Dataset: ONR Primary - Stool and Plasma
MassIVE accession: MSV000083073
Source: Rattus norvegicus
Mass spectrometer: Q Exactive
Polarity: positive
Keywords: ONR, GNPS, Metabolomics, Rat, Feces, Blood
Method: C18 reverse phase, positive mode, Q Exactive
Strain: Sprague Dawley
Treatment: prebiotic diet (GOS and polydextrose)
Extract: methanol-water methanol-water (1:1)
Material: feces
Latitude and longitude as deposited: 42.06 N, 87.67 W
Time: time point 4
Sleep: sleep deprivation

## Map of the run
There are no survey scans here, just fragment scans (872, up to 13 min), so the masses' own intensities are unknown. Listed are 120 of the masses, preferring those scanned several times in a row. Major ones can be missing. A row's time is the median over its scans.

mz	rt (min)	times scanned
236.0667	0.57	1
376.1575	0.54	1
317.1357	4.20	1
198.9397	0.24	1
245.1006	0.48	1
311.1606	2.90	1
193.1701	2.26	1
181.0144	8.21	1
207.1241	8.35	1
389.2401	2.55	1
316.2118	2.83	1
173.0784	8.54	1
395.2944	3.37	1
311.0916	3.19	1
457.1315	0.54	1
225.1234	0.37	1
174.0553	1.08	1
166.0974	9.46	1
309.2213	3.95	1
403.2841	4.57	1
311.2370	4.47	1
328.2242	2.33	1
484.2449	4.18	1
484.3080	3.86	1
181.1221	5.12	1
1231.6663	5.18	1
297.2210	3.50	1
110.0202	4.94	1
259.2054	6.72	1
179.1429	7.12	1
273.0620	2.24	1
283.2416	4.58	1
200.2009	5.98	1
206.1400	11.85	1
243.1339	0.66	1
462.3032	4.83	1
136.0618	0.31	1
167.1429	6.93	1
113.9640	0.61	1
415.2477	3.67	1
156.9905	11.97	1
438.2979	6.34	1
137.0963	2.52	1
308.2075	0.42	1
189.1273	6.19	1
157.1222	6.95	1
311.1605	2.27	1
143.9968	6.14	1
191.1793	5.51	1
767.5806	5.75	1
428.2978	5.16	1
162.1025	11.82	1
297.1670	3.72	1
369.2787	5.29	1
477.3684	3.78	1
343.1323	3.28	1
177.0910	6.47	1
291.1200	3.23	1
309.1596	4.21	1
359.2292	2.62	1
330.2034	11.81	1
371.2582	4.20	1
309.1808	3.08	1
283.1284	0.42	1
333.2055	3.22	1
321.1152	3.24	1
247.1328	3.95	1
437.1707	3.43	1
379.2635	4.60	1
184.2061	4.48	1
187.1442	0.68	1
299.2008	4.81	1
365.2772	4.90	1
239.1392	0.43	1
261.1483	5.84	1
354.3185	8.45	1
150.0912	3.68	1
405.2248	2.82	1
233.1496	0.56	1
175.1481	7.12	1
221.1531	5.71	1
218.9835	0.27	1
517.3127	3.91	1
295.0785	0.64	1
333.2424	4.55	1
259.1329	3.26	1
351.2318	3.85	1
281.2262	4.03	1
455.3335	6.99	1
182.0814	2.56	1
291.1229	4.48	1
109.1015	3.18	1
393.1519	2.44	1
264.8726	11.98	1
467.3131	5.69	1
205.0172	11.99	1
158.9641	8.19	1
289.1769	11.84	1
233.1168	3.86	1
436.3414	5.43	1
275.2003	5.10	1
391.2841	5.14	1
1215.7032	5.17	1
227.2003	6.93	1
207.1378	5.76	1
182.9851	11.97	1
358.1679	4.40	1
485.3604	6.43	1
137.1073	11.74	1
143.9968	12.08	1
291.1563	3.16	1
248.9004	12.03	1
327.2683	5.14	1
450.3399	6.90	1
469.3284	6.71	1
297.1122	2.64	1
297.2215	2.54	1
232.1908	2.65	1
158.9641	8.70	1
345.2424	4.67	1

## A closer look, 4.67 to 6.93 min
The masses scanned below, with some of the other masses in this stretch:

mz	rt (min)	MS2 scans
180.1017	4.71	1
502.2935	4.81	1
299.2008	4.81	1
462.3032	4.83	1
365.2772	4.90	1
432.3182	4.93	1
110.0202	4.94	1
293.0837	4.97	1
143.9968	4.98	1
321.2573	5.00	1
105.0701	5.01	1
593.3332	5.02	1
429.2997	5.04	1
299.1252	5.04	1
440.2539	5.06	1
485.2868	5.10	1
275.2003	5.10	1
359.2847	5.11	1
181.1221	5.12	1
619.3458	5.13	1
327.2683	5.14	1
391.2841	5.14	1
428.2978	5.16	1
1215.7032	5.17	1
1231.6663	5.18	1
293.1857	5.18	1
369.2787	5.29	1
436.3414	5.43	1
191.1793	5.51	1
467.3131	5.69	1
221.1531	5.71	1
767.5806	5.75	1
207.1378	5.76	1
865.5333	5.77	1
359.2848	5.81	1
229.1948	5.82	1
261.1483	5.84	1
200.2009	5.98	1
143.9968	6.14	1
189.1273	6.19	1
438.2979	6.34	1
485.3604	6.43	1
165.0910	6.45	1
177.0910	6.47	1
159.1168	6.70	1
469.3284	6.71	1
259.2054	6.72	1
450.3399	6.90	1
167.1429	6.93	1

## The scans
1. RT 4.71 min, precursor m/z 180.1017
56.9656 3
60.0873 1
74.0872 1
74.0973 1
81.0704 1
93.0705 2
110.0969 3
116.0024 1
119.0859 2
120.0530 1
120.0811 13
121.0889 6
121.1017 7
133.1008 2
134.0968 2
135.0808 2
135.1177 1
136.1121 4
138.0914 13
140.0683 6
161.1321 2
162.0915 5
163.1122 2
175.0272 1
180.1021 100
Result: Ion formula C10H14NO2+; adduct and structure open.
Annotated peaks: 180.1021 C10H14NO2+ precursor; 162.0915 C10H12NO+ (loss of H2O); 138.0914 C8H12NO+ (loss of C2H2O); 136.1121 C9H14N+ (loss of CO2); 135.0808 C9H11O+ (loss of CH3NO); 134.0968 C9H12N+ (loss of CH2O2); 121.1017 C9H13+ (loss of CHNO2); 121.0889 C8H11N+•; 120.0811 C8H10N+ (loss of C2H4O2); 119.0859 C9H11+ (loss of CH3NO2); 110.0969 C7H12N+ (loss of C3H2O2); 93.0705 C7H9+ (loss of C3H5NO2); 81.0704 C6H9+ (loss of C4H5NO2)

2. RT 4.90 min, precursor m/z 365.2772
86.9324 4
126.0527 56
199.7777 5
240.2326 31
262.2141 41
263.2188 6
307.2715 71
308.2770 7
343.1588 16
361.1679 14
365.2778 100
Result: Ion formula C19H38N2NaO3+; adduct and structure open. Likely class: Carboxylic acids and derivatives.
Annotated peaks: 365.2778 C19H38N2NaO3+ precursor; 262.2141 C15H29NNaO+ (loss of C4H9NO2); 240.2326 C15H30NO+ (loss of C4H8NNaO2); 126.0527 C4H9NNaO2+

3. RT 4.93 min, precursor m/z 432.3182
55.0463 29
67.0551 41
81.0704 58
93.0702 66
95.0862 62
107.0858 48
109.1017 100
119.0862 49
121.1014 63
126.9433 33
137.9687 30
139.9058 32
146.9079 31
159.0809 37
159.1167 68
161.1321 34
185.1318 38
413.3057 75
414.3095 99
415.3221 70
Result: Ion formula probably C27H43O4+. The selected precursor is its M+1 isotope peak.

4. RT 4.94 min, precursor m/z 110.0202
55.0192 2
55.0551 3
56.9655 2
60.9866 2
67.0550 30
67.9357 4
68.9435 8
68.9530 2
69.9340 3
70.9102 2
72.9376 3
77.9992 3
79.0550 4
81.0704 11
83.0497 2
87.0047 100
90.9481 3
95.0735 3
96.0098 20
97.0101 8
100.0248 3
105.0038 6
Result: Reads as inorganic or metal-containing ion. A better scan would help confirm this.

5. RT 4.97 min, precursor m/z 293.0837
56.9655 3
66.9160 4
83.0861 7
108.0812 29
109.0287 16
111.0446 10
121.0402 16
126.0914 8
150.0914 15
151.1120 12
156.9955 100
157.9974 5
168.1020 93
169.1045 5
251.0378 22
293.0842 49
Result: Ion formula C15H17O4S+; adduct and structure open. A better scan would help confirm this.

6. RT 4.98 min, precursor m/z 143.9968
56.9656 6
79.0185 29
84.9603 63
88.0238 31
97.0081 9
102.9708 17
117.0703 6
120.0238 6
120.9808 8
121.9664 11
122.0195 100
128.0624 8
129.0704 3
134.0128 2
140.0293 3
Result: Fragments with one fitting formula: 79.0185 C5H3O+. Formula: undetermined. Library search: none.

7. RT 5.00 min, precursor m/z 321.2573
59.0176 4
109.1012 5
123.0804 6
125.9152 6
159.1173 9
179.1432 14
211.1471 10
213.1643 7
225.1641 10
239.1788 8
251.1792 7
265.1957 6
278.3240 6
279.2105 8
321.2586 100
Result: Ion formula probably C24H33+. A better scan would help confirm this.

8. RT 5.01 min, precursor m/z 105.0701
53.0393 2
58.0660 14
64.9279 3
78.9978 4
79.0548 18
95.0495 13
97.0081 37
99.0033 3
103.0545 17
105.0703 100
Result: Ion formula C8H9+; adduct and structure open.

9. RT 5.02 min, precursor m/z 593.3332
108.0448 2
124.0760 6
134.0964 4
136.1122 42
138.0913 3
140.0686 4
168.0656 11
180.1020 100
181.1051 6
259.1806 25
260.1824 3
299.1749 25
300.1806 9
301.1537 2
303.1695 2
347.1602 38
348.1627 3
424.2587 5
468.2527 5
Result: [M+H]+ of C33H44N4O6; best candidate, uncertain: Urobilinogen, CCC1=C(C)C(Cc2[nH]c(Cc3[nH]c(CC4NC(=O)C(C)=C4CC)c(C)c3CCC(=O)O)c(CCC(=O)O)c2C)NC1=O. Likely class: Tetrapyrroles and derivatives.
Ranked candidates for C33H44N4O6 [M+H]+: Urobilinogen, CCC1=C(C)C(Cc2[nH]c(Cc3[nH]c(CC4NC(=O)C(C)=C4CC)c(C)c3CCC(=O)O)c(CCC(=O)O)c2C)NC1=O: 61%; CCC1=C(C)C(Cc2[nH]c(Cc3[nH]c(CC4NC(=O)C(CC)=C4C)c(C)c3CCC(=O)O)c(CCC(=O)O)c2C)NC1=O: 8%; something else: 31%
Annotated peaks: 347.1602 C18H23N2O5+; 259.1806 C16H23N2O+; 180.1020 C10H14NO2+; 168.0656 C8H10NO3+; 136.1122 C9H14N+; 124.0760 C7H10NO+

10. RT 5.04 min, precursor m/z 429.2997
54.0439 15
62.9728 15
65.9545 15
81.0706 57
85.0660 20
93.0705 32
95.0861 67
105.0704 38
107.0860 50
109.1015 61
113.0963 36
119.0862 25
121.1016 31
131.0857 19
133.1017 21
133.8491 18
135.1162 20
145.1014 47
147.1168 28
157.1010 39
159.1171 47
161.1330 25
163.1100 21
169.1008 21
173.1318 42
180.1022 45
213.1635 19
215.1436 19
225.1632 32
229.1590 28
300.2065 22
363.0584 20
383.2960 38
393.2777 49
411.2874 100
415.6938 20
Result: Ion formula C27H41O4+; adduct and structure open.
Annotated peaks: 383.2960 C26H39O2+ (loss of CH2O2); 229.1590 C16H21O+; 215.1436 C15H19O+; 213.1635 C16H21+; 169.1008 C13H13+; 161.1330 C12H17+; 159.1171 C12H15+; 157.1010 C12H13+; 147.1168 C11H15+; 145.1014 C11H13+; 135.1162 C10H15+; 133.1017 C10H13+; 131.0857 C10H11+; 121.1016 C9H13+; 119.0862 C9H11+; 113.0963 C7H13O+; 109.1015 C8H13+; 107.0860 C8H11+; 105.0704 C8H9+; 95.0861 C7H11+; 93.0705 C7H9+; 81.0706 C6H9+

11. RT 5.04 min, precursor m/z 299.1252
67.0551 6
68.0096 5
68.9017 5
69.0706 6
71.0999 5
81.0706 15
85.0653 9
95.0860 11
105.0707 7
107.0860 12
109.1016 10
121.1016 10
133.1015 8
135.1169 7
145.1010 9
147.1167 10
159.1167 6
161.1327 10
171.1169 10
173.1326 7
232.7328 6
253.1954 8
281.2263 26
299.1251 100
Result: C16H20NaO4+; most likely C16H20O4 as [M+Na]+. No structure assigned.
Annotated peaks: 299.1251 C16H20NaO4+ precursor; 173.1326 C13H17+ (loss of C3H3NaO4); 171.1169 C13H15+ (loss of C3H5NaO4); 161.1327 C12H17+ (loss of C4H3NaO4); 159.1167 C12H15+ (loss of C4H5NaO4); 147.1167 C11H15+ (loss of C5H5NaO4); 145.1010 C11H13+ (loss of C5H7NaO4); 135.1169 C10H15+ (loss of C6H5NaO4); 133.1015 C10H13+ (loss of C6H7NaO4); 121.1016 C9H13+ (loss of C7H7NaO4); 109.1016 C8H13+ (loss of C8H7NaO4); 107.0860 C8H11+ (loss of C8H9NaO4); 105.0707 C8H9+ (loss of C8H11NaO4); 95.0860 C7H11+; 85.0653 C5H9O+; 81.0706 C6H9+; 69.0706 C5H9+; 67.0551 C5H7+

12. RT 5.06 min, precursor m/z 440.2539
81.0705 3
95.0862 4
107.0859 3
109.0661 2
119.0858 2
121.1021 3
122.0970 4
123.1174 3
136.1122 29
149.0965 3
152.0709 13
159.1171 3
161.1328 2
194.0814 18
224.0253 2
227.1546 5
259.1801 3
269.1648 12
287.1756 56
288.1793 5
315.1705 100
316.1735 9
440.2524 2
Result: Ion formula probably C25H34N3O4+. This ion alone may not settle the call.
Annotated peaks: 440.2524 C25H34N3O4+ precursor; 315.1705 C18H23N2O3+ (loss of C7H11NO); 287.1756 C17H23N2O2+ (loss of C8H11NO2); 269.1648 C17H21N2O+ (loss of C8H13NO3); 227.1546 C15H19N2+; 194.0814 C10H12NO3+; 152.0709 C8H10NO2+; 136.1122 C9H14N+; 122.0970 C8H12N+; 95.0862 C7H11+

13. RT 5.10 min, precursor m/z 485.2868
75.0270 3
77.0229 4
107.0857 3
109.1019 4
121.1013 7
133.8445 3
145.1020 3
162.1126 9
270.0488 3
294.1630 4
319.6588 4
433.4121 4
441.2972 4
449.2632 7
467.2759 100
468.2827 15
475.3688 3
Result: Fragments with one fitting formula: 162.1126 C7H16NO3+, 121.1013 C9H13+. Candidate ion formulas, none certain: C24H41N2O8+, score 0.19. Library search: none.

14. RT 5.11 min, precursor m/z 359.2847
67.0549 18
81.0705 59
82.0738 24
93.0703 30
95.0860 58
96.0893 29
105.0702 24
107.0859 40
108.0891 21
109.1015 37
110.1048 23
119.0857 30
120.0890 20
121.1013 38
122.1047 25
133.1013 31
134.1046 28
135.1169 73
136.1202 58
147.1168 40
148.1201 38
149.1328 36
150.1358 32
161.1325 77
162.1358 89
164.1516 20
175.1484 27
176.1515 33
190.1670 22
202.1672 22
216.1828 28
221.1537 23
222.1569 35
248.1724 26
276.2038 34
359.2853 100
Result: Fragments with one fitting formula: 149.1328 C11H17+, 147.1168 C11H15+, 135.1169 C10H15+, 133.1013 C10H13+, 121.1013 C9H13+, 119.0857 C9H11+, 109.1015 C8H13+, 107.0859 C8H11+, 105.0702 C8H9+, 95.0860 C7H11+, 93.0703 C7H9+, 81.0705 C6H9+. Formula: undetermined. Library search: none.

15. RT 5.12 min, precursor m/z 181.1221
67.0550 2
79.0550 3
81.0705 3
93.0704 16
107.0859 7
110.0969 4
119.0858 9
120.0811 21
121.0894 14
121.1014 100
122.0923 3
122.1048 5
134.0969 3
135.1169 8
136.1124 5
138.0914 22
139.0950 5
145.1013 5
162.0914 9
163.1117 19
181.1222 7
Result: Neutral losses: H2O to 163.1117, C2H4O2 to 121.1014. Candidate ion formulas, none certain: C11H17O2+, score 0.92. If C11H17O2+: peaks explained: 163.1117 C11H15O+, 145.1013 C11H13+, 135.1169 C10H15+, 121.1014 C9H13+, 119.0858 C9H11+, 107.0859 C8H11+, 93.0704 C7H9+. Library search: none.

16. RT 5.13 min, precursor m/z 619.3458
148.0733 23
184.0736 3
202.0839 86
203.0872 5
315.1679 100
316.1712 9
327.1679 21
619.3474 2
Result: [M+Na]+ of C33H48N4O6, probably Stercobilinogen, CCC1C(=O)NC(Cc2[nH]c(Cc3[nH]c(CC4NC(=O)C(C)C4CC)c(C)c3CCC(=O)O)c(CCC(=O)O)c2C)C1C.
Ranked candidates for C33H48N4O6 [M+Na]+: Stercobilinogen, CCC1C(=O)NC(Cc2[nH]c(Cc3[nH]c(CC4NC(=O)C(C)C4CC)c(C)c3CCC(=O)O)c(CCC(=O)O)c2C)C1C: 77%; something else: 23%
Annotated peaks: 619.3474 C33H48N4NaO6+ precursor; 202.0839 C10H13NNaO2+; 148.0733 C7H11NNaO+

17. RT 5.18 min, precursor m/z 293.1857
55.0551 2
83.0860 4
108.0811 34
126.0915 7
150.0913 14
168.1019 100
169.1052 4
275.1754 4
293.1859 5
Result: Ion formula C16H25N2O3+; adduct and structure open.
Annotated peaks: 293.1859 C16H25N2O3+ precursor; 168.1019 C9H14NO2+ (loss of C7H11NO); 150.0913 C9H12NO+ (loss of C7H13NO2); 126.0915 C7H12NO+ (loss of C9H13NO2); 108.0811 C7H10N+ (loss of C9H15NO3); 83.0860 C6H11+

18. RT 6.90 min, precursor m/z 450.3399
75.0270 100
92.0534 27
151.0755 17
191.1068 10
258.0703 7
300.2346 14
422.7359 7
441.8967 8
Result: C27H48NO2S+; most likely C27H47NO2S as [M+H]+. No structure assigned. Likely class: Steroids and steroid derivatives.
Ranked candidates for C27H47NO2S [M+H]+: CSCCNC(=O)CCC(C)C1CCC2C3CCC4CC(O)CCC4(C)C3CCC12C (in silico): 21%; something else: 79%
Annotated peaks: 191.1068 C12H15O2+; 151.0755 C9H11O2+; 92.0534 C3H10NS+; 75.0270 C3H7S+

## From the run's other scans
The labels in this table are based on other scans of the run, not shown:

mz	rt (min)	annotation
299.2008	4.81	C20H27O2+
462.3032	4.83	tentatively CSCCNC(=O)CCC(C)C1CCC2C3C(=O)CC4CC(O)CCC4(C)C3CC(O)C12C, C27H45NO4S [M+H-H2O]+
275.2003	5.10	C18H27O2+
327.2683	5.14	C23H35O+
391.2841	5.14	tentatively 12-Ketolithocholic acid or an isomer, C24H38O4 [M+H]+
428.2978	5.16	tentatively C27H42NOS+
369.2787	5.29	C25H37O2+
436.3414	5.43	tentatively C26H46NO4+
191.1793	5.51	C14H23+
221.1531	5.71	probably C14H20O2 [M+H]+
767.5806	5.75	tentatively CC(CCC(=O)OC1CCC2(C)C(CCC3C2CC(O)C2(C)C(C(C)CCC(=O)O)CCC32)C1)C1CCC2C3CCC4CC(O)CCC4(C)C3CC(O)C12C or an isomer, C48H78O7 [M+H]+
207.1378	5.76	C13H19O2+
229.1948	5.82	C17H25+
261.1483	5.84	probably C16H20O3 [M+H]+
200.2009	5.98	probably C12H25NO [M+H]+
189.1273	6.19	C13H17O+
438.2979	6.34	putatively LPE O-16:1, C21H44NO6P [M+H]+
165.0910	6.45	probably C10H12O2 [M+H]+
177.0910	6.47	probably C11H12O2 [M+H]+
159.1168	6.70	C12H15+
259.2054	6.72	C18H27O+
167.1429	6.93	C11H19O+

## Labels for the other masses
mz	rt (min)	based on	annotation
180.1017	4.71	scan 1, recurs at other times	C10H14NO2+ (perhaps background, or a peak's tail)
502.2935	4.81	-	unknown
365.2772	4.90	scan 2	C19H38N2NaO3+
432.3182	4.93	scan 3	perhaps an isotope peak of C27H43O4+
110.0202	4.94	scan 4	probably an inorganic or metal-containing ion
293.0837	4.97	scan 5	probably C15H17O4S+
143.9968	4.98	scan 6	unknown
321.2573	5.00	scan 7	tentatively C24H33+
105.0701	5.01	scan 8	probably C8H9+
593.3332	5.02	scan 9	tentatively Urobilinogen, C33H44N4O6 [M+H]+
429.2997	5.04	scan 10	C27H41O4+
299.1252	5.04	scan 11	probably C16H20O4 [M+Na]+
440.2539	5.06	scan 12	tentatively C25H34N3O4+
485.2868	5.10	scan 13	unknown
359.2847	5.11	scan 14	unknown
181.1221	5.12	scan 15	unknown
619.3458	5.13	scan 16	likely Stercobilinogen, C33H48N4O6 [M+Na]+
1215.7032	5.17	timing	probably [2M+Na]+ of the molecule that gives 619.3458 (likely Stercobilinogen)
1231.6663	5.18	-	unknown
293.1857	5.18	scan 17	C16H25N2O3+
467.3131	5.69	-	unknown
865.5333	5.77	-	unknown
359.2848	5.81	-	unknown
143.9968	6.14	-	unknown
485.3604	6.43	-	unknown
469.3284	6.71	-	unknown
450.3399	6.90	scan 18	probably C27H47NO2S [M+H]+

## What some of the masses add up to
- At 5.13 min, 2 masses probably come from one molecule, likely Stercobilinogen (C33H48N4O6): 619.3458 [M+Na]+ and 1215.7032 [2M+Na]+.